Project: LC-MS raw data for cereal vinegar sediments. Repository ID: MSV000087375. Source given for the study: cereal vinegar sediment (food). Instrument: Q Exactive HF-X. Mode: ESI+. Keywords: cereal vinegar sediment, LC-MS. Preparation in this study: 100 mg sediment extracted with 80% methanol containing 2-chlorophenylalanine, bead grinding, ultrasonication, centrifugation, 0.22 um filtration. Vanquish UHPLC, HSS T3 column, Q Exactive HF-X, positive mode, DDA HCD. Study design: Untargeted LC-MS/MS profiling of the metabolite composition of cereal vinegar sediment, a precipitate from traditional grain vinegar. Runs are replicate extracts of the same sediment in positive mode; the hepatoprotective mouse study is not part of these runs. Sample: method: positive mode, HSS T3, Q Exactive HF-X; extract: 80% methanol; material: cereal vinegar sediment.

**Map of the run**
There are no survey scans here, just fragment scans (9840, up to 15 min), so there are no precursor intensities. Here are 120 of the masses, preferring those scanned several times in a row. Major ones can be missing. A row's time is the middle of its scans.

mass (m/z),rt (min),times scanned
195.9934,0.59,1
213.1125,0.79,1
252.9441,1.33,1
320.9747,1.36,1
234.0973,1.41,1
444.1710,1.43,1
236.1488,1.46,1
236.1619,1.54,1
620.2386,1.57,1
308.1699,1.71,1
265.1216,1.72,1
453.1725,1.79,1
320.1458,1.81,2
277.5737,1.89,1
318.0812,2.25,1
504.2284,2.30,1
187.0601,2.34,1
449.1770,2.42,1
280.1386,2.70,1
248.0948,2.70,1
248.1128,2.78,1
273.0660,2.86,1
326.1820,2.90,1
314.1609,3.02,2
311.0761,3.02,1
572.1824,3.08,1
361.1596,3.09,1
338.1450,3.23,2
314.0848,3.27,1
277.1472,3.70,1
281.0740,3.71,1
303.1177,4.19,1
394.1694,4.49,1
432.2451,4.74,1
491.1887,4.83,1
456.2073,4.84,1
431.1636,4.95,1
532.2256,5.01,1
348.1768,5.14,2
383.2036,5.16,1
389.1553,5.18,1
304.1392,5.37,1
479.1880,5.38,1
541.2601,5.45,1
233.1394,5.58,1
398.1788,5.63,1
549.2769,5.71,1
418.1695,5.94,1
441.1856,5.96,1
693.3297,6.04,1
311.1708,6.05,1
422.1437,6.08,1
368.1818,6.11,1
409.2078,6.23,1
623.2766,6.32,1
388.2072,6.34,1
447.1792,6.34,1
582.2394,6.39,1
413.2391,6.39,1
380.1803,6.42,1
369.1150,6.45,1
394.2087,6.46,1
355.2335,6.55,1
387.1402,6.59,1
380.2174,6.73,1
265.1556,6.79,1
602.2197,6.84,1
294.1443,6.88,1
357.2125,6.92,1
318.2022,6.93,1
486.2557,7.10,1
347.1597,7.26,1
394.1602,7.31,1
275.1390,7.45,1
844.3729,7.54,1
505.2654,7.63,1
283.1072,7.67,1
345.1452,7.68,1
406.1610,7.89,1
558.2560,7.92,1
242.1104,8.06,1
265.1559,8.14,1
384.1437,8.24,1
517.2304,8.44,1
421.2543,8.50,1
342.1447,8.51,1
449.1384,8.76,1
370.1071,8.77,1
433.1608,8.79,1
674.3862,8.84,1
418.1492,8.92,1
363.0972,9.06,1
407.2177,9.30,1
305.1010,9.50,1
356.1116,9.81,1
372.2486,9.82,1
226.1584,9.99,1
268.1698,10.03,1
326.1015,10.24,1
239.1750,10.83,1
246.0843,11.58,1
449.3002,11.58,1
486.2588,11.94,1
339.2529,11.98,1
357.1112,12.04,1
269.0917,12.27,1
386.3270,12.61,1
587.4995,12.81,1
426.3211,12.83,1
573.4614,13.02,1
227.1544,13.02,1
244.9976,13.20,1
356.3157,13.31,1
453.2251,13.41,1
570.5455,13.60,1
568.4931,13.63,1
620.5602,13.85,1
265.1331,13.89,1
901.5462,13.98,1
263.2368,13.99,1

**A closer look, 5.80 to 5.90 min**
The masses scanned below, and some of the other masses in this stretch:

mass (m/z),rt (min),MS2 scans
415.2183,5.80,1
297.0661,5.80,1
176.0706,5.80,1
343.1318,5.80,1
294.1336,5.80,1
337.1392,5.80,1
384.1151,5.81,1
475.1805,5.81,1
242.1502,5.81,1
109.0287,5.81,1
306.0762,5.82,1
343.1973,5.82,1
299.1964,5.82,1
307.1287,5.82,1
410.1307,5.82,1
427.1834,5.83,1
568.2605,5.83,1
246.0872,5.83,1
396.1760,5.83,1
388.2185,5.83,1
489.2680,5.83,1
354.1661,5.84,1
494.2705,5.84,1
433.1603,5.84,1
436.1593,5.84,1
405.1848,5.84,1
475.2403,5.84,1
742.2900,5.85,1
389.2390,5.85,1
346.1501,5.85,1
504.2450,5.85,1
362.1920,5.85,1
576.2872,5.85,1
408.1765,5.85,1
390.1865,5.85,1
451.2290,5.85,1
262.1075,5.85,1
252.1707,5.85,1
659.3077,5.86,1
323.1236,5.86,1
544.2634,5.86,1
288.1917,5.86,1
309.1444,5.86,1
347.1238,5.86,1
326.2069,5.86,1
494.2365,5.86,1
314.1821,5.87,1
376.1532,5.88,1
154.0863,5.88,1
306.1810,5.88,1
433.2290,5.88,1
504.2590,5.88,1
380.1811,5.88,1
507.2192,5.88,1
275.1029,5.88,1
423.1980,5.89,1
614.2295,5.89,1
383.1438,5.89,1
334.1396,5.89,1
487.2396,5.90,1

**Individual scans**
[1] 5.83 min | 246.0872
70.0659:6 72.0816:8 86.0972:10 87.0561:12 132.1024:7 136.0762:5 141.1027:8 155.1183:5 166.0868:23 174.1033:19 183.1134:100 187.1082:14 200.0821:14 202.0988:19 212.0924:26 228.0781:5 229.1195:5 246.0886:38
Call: Losses from the precursor: CO2 to 202.0988, CH2O2 to 200.0821. Small ions: 174.1033 C10H12N3+, 87.0561 C3H7N2O+, 72.0816 C4H10N+, 70.0659 C4H8N+.

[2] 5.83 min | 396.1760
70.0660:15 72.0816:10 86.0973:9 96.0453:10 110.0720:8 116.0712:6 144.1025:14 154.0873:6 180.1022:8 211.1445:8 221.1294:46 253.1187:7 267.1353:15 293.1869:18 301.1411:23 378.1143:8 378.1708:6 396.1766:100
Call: Losses from the precursor: C5H7NO3 to 267.1353. Small ions: 154.0873 C8H12NO2+, 144.1025 C7H14NO2+, 116.0712 C5H10NO2+, 110.0720 C5H8N3+, 96.0453 C5H6NO+, 86.0973 C5H12N+, 72.0816 C4H10N+. Formula candidates: C18H26N3O7+, score 0.44.

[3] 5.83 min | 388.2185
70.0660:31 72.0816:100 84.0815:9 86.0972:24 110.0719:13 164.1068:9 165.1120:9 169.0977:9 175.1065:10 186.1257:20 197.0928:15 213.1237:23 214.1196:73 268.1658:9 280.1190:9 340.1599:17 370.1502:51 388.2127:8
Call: Small ions: 169.0977 C8H13N2O2+, 110.0719 C5H8N3+, 86.0972 C5H12N+, 84.0815 C5H10N+, 72.0816 C4H10N+, 70.0660 C4H8N+.

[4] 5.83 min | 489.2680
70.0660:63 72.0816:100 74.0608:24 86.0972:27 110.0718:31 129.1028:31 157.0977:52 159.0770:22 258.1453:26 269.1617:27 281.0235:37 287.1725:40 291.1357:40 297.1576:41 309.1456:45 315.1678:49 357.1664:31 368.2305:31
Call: Small ions: 159.0770 C6H11N2O3+, 157.0977 C7H13N2O2+, 129.1028 C6H13N2O+, 110.0718 C5H8N3+, 86.0972 C5H12N+, 74.0608 C3H8NO+, 72.0816 C4H10N+, 70.0660 C4H8N+.

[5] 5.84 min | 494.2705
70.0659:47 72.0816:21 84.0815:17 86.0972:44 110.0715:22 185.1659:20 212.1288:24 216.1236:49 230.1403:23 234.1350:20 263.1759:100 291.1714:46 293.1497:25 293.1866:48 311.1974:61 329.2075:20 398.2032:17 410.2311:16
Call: Small ions: 110.0715 C5H8N3+, 86.0972 C5H12N+, 84.0815 C5H10N+, 72.0816 C4H10N+, 70.0659 C4H8N+.

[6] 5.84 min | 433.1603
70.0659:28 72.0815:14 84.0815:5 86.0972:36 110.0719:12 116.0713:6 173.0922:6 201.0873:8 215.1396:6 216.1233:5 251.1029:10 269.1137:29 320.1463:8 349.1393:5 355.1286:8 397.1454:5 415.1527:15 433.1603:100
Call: Losses from the precursor: H2O to 415.1527. Small ions: 116.0713 C5H10NO2+, 110.0719 C5H8N3+, 86.0972 C5H12N+, 84.0815 C5H10N+, 72.0815 C4H10N+, 70.0659 C4H8N+.

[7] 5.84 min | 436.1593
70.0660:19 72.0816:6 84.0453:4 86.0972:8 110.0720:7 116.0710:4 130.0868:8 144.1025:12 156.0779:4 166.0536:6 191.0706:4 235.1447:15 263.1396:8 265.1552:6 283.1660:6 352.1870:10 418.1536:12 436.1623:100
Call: Small ions: 156.0779 C6H10N3O2+, 144.1025 C7H14NO2+, 130.0868 C6H12NO2+, 116.0710 C5H10NO2+, 110.0720 C5H8N3+, 86.0972 C5H12N+, 72.0816 C4H10N+, 70.0660 C4H8N+.

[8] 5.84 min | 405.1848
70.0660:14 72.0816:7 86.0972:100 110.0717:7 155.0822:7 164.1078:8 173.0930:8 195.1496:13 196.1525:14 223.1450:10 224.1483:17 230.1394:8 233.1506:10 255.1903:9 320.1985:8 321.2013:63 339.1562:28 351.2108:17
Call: Small ions: 173.0930 C7H13N2O3+, 164.1078 C10H14NO+, 155.0822 C7H11N2O2+, 110.0717 C5H8N3+, 86.0972 C5H12N+, 72.0816 C4H10N+, 70.0660 C4H8N+.

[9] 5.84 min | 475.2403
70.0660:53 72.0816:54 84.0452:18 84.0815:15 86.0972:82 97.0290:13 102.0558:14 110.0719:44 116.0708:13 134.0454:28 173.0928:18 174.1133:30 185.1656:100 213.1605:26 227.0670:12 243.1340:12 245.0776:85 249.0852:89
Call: Small ions: 174.1133 C8H16NO3+, 173.0928 C7H13N2O3+, 116.0708 C5H10NO2+, 110.0719 C5H8N3+, 102.0558 C4H8NO2+, 97.0290 C5H5O2+, 86.0972 C5H12N+, 84.0815 C5H10N+, 84.0452 C4H6NO+, 72.0816 C4H10N+, 70.0660 C4H8N+.

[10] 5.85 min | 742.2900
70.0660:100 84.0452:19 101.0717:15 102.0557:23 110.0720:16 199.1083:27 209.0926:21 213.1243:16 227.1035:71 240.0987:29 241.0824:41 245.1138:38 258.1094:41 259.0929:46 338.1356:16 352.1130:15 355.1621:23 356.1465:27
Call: Small ions: 110.0720 C5H8N3+, 102.0557 C4H8NO2+, 101.0717 C4H9N2O+, 84.0452 C4H6NO+, 70.0660 C4H8N+. Formula candidates: C28H49N5O16P+, score 0.09.

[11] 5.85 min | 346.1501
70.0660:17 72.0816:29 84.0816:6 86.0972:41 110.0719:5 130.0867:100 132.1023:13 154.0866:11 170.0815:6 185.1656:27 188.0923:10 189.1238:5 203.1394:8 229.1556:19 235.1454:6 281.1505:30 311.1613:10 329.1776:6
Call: Small ions: 170.0815 C8H12NO3+, 154.0866 C8H12NO2+, 132.1023 C6H14NO2+, 130.0867 C6H12NO2+, 110.0719 C5H8N3+, 86.0972 C5H12N+, 84.0816 C5H10N+, 72.0816 C4H10N+, 70.0660 C4H8N+.

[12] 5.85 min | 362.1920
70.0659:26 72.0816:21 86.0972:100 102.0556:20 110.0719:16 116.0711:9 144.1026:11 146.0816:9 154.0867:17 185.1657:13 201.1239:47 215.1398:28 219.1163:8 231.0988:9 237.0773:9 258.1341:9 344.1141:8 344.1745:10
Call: Ion C15H28N3O7+, likely [M+H]+ of C15H27N3O7; structure open.
Peak formulas, by exact mass:
70.0659 C4H8N+
72.0816 C4H10N+
86.0972 C5H12N+
102.0556 C4H8NO2+
110.0719 C5H8N3+
116.0711 C5H10NO2+
144.1026 C7H14NO2+
146.0816 C6H12NO3+
154.0867 C8H12NO2+
185.1657 C10H21N2O+ (loss of C5H7NO6)
201.1239 C9H17N2O3+ (loss of C6H11NO4)
215.1398 C10H19N2O3+ (loss of C5H9NO4)
231.0988 C9H15N2O5+ (loss of C6H13NO2)
237.0773 C12H13O5+
258.1341 C12H20NO5+ (loss of C3H8N2O2)

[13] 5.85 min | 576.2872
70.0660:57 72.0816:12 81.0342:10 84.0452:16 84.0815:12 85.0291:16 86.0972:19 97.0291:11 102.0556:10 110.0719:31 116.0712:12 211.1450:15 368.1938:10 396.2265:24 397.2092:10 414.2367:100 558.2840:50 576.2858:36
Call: Losses from the precursor: C6H10O5 to 414.2367, C6H12O6 to 396.2265. Small ions: 116.0712 C5H10NO2+, 110.0719 C5H8N3+, 102.0556 C4H8NO2+, 97.0291 C5H5O2+, 86.0972 C5H12N+, 85.0291 C4H5O2+, 84.0815 C5H10N+, 84.0452 C4H6NO+, 81.0342 C5H5O+, 72.0816 C4H10N+, 70.0660 C4H8N+.

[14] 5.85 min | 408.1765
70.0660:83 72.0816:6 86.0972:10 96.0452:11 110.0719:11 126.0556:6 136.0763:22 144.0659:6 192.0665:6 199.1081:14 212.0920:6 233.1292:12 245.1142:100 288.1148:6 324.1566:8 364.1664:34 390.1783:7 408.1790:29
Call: [M+H]+ of C19H25N3O7; a weak lead is Tyr-Pro-Glu, NC(Cc1ccc(O)cc1)C(=O)N1CCCC1C(=O)NC(CCC(=O)O)C(=O)O or something close to it.
Peak formulas, by exact mass:
70.0660 C4H8N+
72.0816 C4H10N+
86.0972 C5H12N+
96.0452 C5H6NO+
110.0719 C5H8N3+
126.0556 C6H8NO2+
136.0763 C8H10NO+
144.0659 C6H10NO3+
192.0665 C10H10NO3+
199.1081 C9H15N2O3+
212.0920 C10H14NO4+ (loss of C9H12N2O3)
233.1292 C13H17N2O2+ (loss of C6H9NO5)
245.1142 C10H17N2O5+ (loss of C9H9NO2)
288.1148 C18H14N3O+
324.1566 C15H22N3O5+ (loss of C4H4O2)
408.1790 C19H26N3O7+ (precursor)

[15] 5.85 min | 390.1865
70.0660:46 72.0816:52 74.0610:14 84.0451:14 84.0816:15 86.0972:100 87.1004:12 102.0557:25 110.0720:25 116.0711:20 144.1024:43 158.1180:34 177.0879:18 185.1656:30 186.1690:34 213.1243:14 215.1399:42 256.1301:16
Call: Ion C16H28N3O8+, likely [M+H]+ of C16H27N3O8; structure open.
Peak formulas, by exact mass:
70.0660 C4H8N+
72.0816 C4H10N+
74.0610 C3H8NO+
84.0451 C4H6NO+
84.0816 C5H10N+
86.0972 C5H12N+
102.0557 C4H8NO2+
110.0720 C5H8N3+
116.0711 C5H10NO2+
144.1024 C7H14NO2+
158.1180 C8H16NO2+
177.0879 C6H13N2O4+
185.1656 C10H21N2O+
213.1243 C10H17N2O3+ (loss of C6H11NO5)
215.1399 C10H19N2O3+ (loss of C6H9NO5)
256.1301 C11H18N3O4+ (loss of C5H10O4)

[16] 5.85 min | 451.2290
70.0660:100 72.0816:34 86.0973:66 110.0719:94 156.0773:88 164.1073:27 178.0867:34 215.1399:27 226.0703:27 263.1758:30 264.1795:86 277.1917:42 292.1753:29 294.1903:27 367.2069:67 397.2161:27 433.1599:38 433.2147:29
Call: Ion formula probably C20H31N6O6+. This scan alone may not settle the call.
Peak formulas, by exact mass:
70.0660 C4H8N+
72.0816 C4H10N+
86.0973 C5H12N+
110.0719 C5H8N3+
156.0773 C6H10N3O2+
164.1073 C10H14NO+
178.0867 C10H12NO2+
215.1399 C10H19N2O3+
226.0703 C8H10N4O4+•
263.1758 C15H23N2O2+ (loss of C5H8N4O4)
277.1917 C16H25N2O2+ (loss of C4H6N4O4)

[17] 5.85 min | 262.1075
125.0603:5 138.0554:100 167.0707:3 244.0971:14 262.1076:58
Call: Ion formula C14H16NO4+; adduct and structure open.
Peak formulas, by exact mass:
125.0603 C7H9O2+ (loss of C7H7NO2)
138.0554 C7H8NO2+ (loss of C7H8O2)
244.0971 C14H14NO3+ (loss of H2O)
262.1076 C14H16NO4+ (precursor)

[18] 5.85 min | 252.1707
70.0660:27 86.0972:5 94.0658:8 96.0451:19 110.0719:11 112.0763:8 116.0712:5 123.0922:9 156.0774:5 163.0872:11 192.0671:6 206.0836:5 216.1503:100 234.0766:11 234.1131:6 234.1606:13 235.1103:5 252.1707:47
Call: Best formula C13H21N3O2 as [M+H]+; not identified further.
Peak formulas, by exact mass:
70.0660 C4H8N+ (loss of C9H14N2O2)
86.0972 C5H12N+ (loss of C8H10N2O2)
94.0658 C6H8N+ (loss of C7H14N2O2)
96.0451 C5H6NO+ (loss of C8H16N2O)
110.0719 C5H8N3+ (loss of C8H14O2)
112.0763 C6H10NO+ (loss of C7H12N2O)
116.0712 C5H10NO2+ (loss of C8H12N2)
123.0922 C7H11N2+ (loss of C6H11NO2)
156.0774 C6H10N3O2+ (loss of C7H12)
163.0872 C9H11N2O+ (loss of C4H11NO)
216.1503 C13H18N3+ (loss of 2 H2O)
234.1606 C13H20N3O+ (loss of H2O)
252.1707 C13H22N3O2+ (precursor)

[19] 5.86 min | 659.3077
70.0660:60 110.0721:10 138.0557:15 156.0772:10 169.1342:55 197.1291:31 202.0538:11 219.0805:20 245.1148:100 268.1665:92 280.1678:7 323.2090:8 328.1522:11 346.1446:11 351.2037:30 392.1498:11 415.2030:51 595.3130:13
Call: Small ions: 169.1342 C9H17N2O+, 156.0772 C6H10N3O2+, 138.0557 C7H8NO2+, 110.0721 C5H8N3+, 70.0660 C4H8N+. Formula candidates: C37H47N4O3S2+, score 0.30.

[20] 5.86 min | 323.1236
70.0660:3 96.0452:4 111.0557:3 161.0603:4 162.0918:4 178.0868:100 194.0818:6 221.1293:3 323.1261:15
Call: Ion formula probably C15H19N2O6+.
Peak formulas, by exact mass:
96.0452 C5H6NO+
161.0603 C10H9O2+ (loss of C5H10N2O4)
178.0868 C10H12NO2+ (loss of C5H7NO4)
194.0818 C10H12NO3+ (loss of C5H7NO3)
323.1261 C15H19N2O6+ (precursor)

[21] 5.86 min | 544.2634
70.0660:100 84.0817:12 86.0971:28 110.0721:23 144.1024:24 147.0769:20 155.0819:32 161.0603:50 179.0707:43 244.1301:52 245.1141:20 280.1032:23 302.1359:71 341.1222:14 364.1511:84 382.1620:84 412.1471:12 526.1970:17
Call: Small ions: 155.0819 C7H11N2O2+, 147.0769 C5H11N2O3+, 144.1024 C7H14NO2+, 110.0721 C5H8N3+, 86.0971 C5H12N+, 84.0817 C5H10N+, 70.0660 C4H8N+.

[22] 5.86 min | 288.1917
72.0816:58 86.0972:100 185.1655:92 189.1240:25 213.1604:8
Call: Ion C13H26N3O4+, likely [M+H]+ of C13H25N3O4; structure open. Class: Polypeptides.
Structure candidates for C13H25N3O4 [M+H]+, most likely first:
Ile-Val-Gly, CCC(C)C(N)C(=O)NC(C(=O)NCC(=O)O)C(C)C, p=43%
Val-Ile-Gly, CCC(C)C(NC(=O)C(N)C(C)C)C(=O)NCC(=O)O, p=4%
something else, p=53%
Peak formulas, by exact mass:
72.0816 C4H10N+
86.0972 C5H12N+
185.1655 C10H21N2O+ (loss of C3H5NO3)
189.1240 C8H17N2O3+ (loss of C5H9NO)
213.1604 C11H21N2O2+ (loss of C2H5NO2)

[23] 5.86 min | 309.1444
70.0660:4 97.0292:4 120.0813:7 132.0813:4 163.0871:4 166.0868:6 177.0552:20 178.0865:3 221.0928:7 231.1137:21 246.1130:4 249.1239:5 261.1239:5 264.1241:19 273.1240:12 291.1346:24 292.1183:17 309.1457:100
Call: Ion formula C15H21N2O5+; adduct and structure open.
Peak formulas, by exact mass:
70.0660 C4H8N+
97.0292 C5H5O2+
120.0813 C8H10N+ (loss of C7H11NO5)
132.0813 C9H10N+ (loss of C6H11NO5)
163.0871 C9H11N2O+ (loss of C6H10O4)
166.0868 C9H12NO2+ (loss of C6H9NO3)
177.0552 C10H9O3+ (loss of C5H12N2O2)
178.0865 C10H12NO2+ (loss of C5H9NO3)
221.0928 C11H13N2O3+ (loss of C4H8O2)
231.1137 C13H15N2O2+ (loss of C2H6O3)
246.1130 C14H16NO3+ (loss of CH5NO2)
249.1239 C13H17N2O3+ (loss of C2H4O2)
261.1239 C14H17N2O3+ (loss of CH4O2)
264.1241 C14H18NO4+ (loss of CH3NO)
273.1240 C15H17N2O3+ (loss of 2 H2O)
291.1346 C15H19N2O4+ (loss of H2O)
309.1457 C15H21N2O5+ (precursor)

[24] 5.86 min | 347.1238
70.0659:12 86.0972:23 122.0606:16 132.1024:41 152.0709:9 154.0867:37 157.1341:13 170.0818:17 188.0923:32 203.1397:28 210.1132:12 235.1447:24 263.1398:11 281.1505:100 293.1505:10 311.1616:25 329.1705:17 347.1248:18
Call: Ion formula probably C17H19N2O6+. This ion alone may not settle the call.

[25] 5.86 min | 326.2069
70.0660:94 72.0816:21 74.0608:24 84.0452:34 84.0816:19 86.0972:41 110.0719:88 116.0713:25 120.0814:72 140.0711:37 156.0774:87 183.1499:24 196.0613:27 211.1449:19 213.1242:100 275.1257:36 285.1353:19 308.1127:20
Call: Ion C16H28N3O4+, likely [M+H]+ of C16H27N3O4; structure open.
Structure candidates for C16H27N3O4 [M+H]+, most likely first:
Ile-Pro-Pro, CCC(C)C(N)C(=O)N1CCCC1C(=O)N1CCCC1C(=O)O, p=5%
Leu-Pro-Pro, CC(C)CC(N)C(=O)N1CCCC1C(=O)N1CCCC1C(=O)O, p=5%
something else, p=90%
Peak formulas, by exact mass:
70.0660 C4H8N+
72.0816 C4H10N+
74.0608 C3H8NO+
84.0452 C4H6NO+
84.0816 C5H10N+
86.0972 C5H12N+
110.0719 C5H8N3+
116.0713 C5H10NO2+
120.0814 C8H10N+
140.0711 C7H10NO2+ (loss of C9H18N2O2)
156.0774 C6H10N3O2+ (loss of C10H18O2)
183.1499 C10H19N2O+ (loss of C6H9NO3)
196.0613 C9H10NO4+ (loss of C7H18N2)
211.1449 C11H19N2O2+ (loss of C5H9NO2)
213.1242 C10H17N2O3+ (loss of C6H11NO)

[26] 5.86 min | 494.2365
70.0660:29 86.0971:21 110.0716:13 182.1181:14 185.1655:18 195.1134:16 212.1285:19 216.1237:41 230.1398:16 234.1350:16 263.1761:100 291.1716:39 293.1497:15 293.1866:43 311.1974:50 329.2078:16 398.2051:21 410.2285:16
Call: Small ions: 110.0716 C5H8N3+, 86.0971 C5H12N+, 70.0660 C4H8N+.

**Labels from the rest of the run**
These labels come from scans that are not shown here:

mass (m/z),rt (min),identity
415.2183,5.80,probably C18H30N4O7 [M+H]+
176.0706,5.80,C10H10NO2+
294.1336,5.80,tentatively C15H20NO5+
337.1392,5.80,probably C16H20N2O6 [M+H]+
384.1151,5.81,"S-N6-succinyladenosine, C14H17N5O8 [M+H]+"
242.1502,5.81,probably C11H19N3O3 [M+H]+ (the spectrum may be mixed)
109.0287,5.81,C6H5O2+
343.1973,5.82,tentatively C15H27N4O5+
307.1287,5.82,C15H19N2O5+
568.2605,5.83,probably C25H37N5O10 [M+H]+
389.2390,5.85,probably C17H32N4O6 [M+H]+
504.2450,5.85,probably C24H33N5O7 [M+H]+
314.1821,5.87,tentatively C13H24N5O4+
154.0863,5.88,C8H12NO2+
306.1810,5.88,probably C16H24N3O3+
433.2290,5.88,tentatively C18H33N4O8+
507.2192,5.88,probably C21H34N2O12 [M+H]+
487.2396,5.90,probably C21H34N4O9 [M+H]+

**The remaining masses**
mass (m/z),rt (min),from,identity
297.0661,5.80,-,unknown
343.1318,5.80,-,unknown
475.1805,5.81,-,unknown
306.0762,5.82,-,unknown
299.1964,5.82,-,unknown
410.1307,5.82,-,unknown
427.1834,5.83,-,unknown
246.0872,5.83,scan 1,unknown
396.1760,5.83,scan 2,unknown
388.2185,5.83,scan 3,unknown
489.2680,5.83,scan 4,unknown
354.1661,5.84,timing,probably [M+NH4]+ of the molecule that gives 337.1392 (C16H20N2O6)
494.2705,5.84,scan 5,unknown
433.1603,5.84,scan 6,unknown
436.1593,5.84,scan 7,unknown
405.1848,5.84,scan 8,unknown
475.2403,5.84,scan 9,unknown
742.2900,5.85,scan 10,unknown
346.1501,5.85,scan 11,unknown
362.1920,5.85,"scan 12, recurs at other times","probably C15H27N3O7 [M+H]+ (perhaps background, or a peak's tail)"
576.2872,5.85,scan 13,unknown
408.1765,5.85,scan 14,"tentatively Tyr-Pro-Glu or an isomer, C19H25N3O7 [M+H]+"
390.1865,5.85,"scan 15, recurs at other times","probably C16H27N3O8 [M+H]+ (perhaps background, or a peak's tail)"
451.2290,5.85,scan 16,tentatively C20H31N6O6+
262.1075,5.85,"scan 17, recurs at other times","C14H16NO4+ (perhaps background, or a peak's tail)"
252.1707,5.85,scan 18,probably C13H21N3O2 [M+H]+
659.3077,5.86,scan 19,unknown
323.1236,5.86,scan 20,tentatively C15H19N2O6+
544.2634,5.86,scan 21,unknown
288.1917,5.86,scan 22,probably C13H25N3O4 [M+H]+
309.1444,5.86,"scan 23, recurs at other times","C15H21N2O5+ (perhaps background, or a peak's tail)"
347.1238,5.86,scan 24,tentatively C17H19N2O6+
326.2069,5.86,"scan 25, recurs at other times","probably C16H27N3O4 [M+H]+ (perhaps background, or a peak's tail)"
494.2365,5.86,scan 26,unknown
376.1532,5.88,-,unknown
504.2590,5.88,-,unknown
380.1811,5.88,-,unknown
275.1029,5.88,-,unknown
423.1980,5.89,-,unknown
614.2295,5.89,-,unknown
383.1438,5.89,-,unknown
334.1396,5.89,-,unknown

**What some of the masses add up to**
- At 5.80 min, 2 masses probably come from one molecule, C16H20N2O6: 337.1392 [M+H]+ and 354.1661 [M+NH4]+.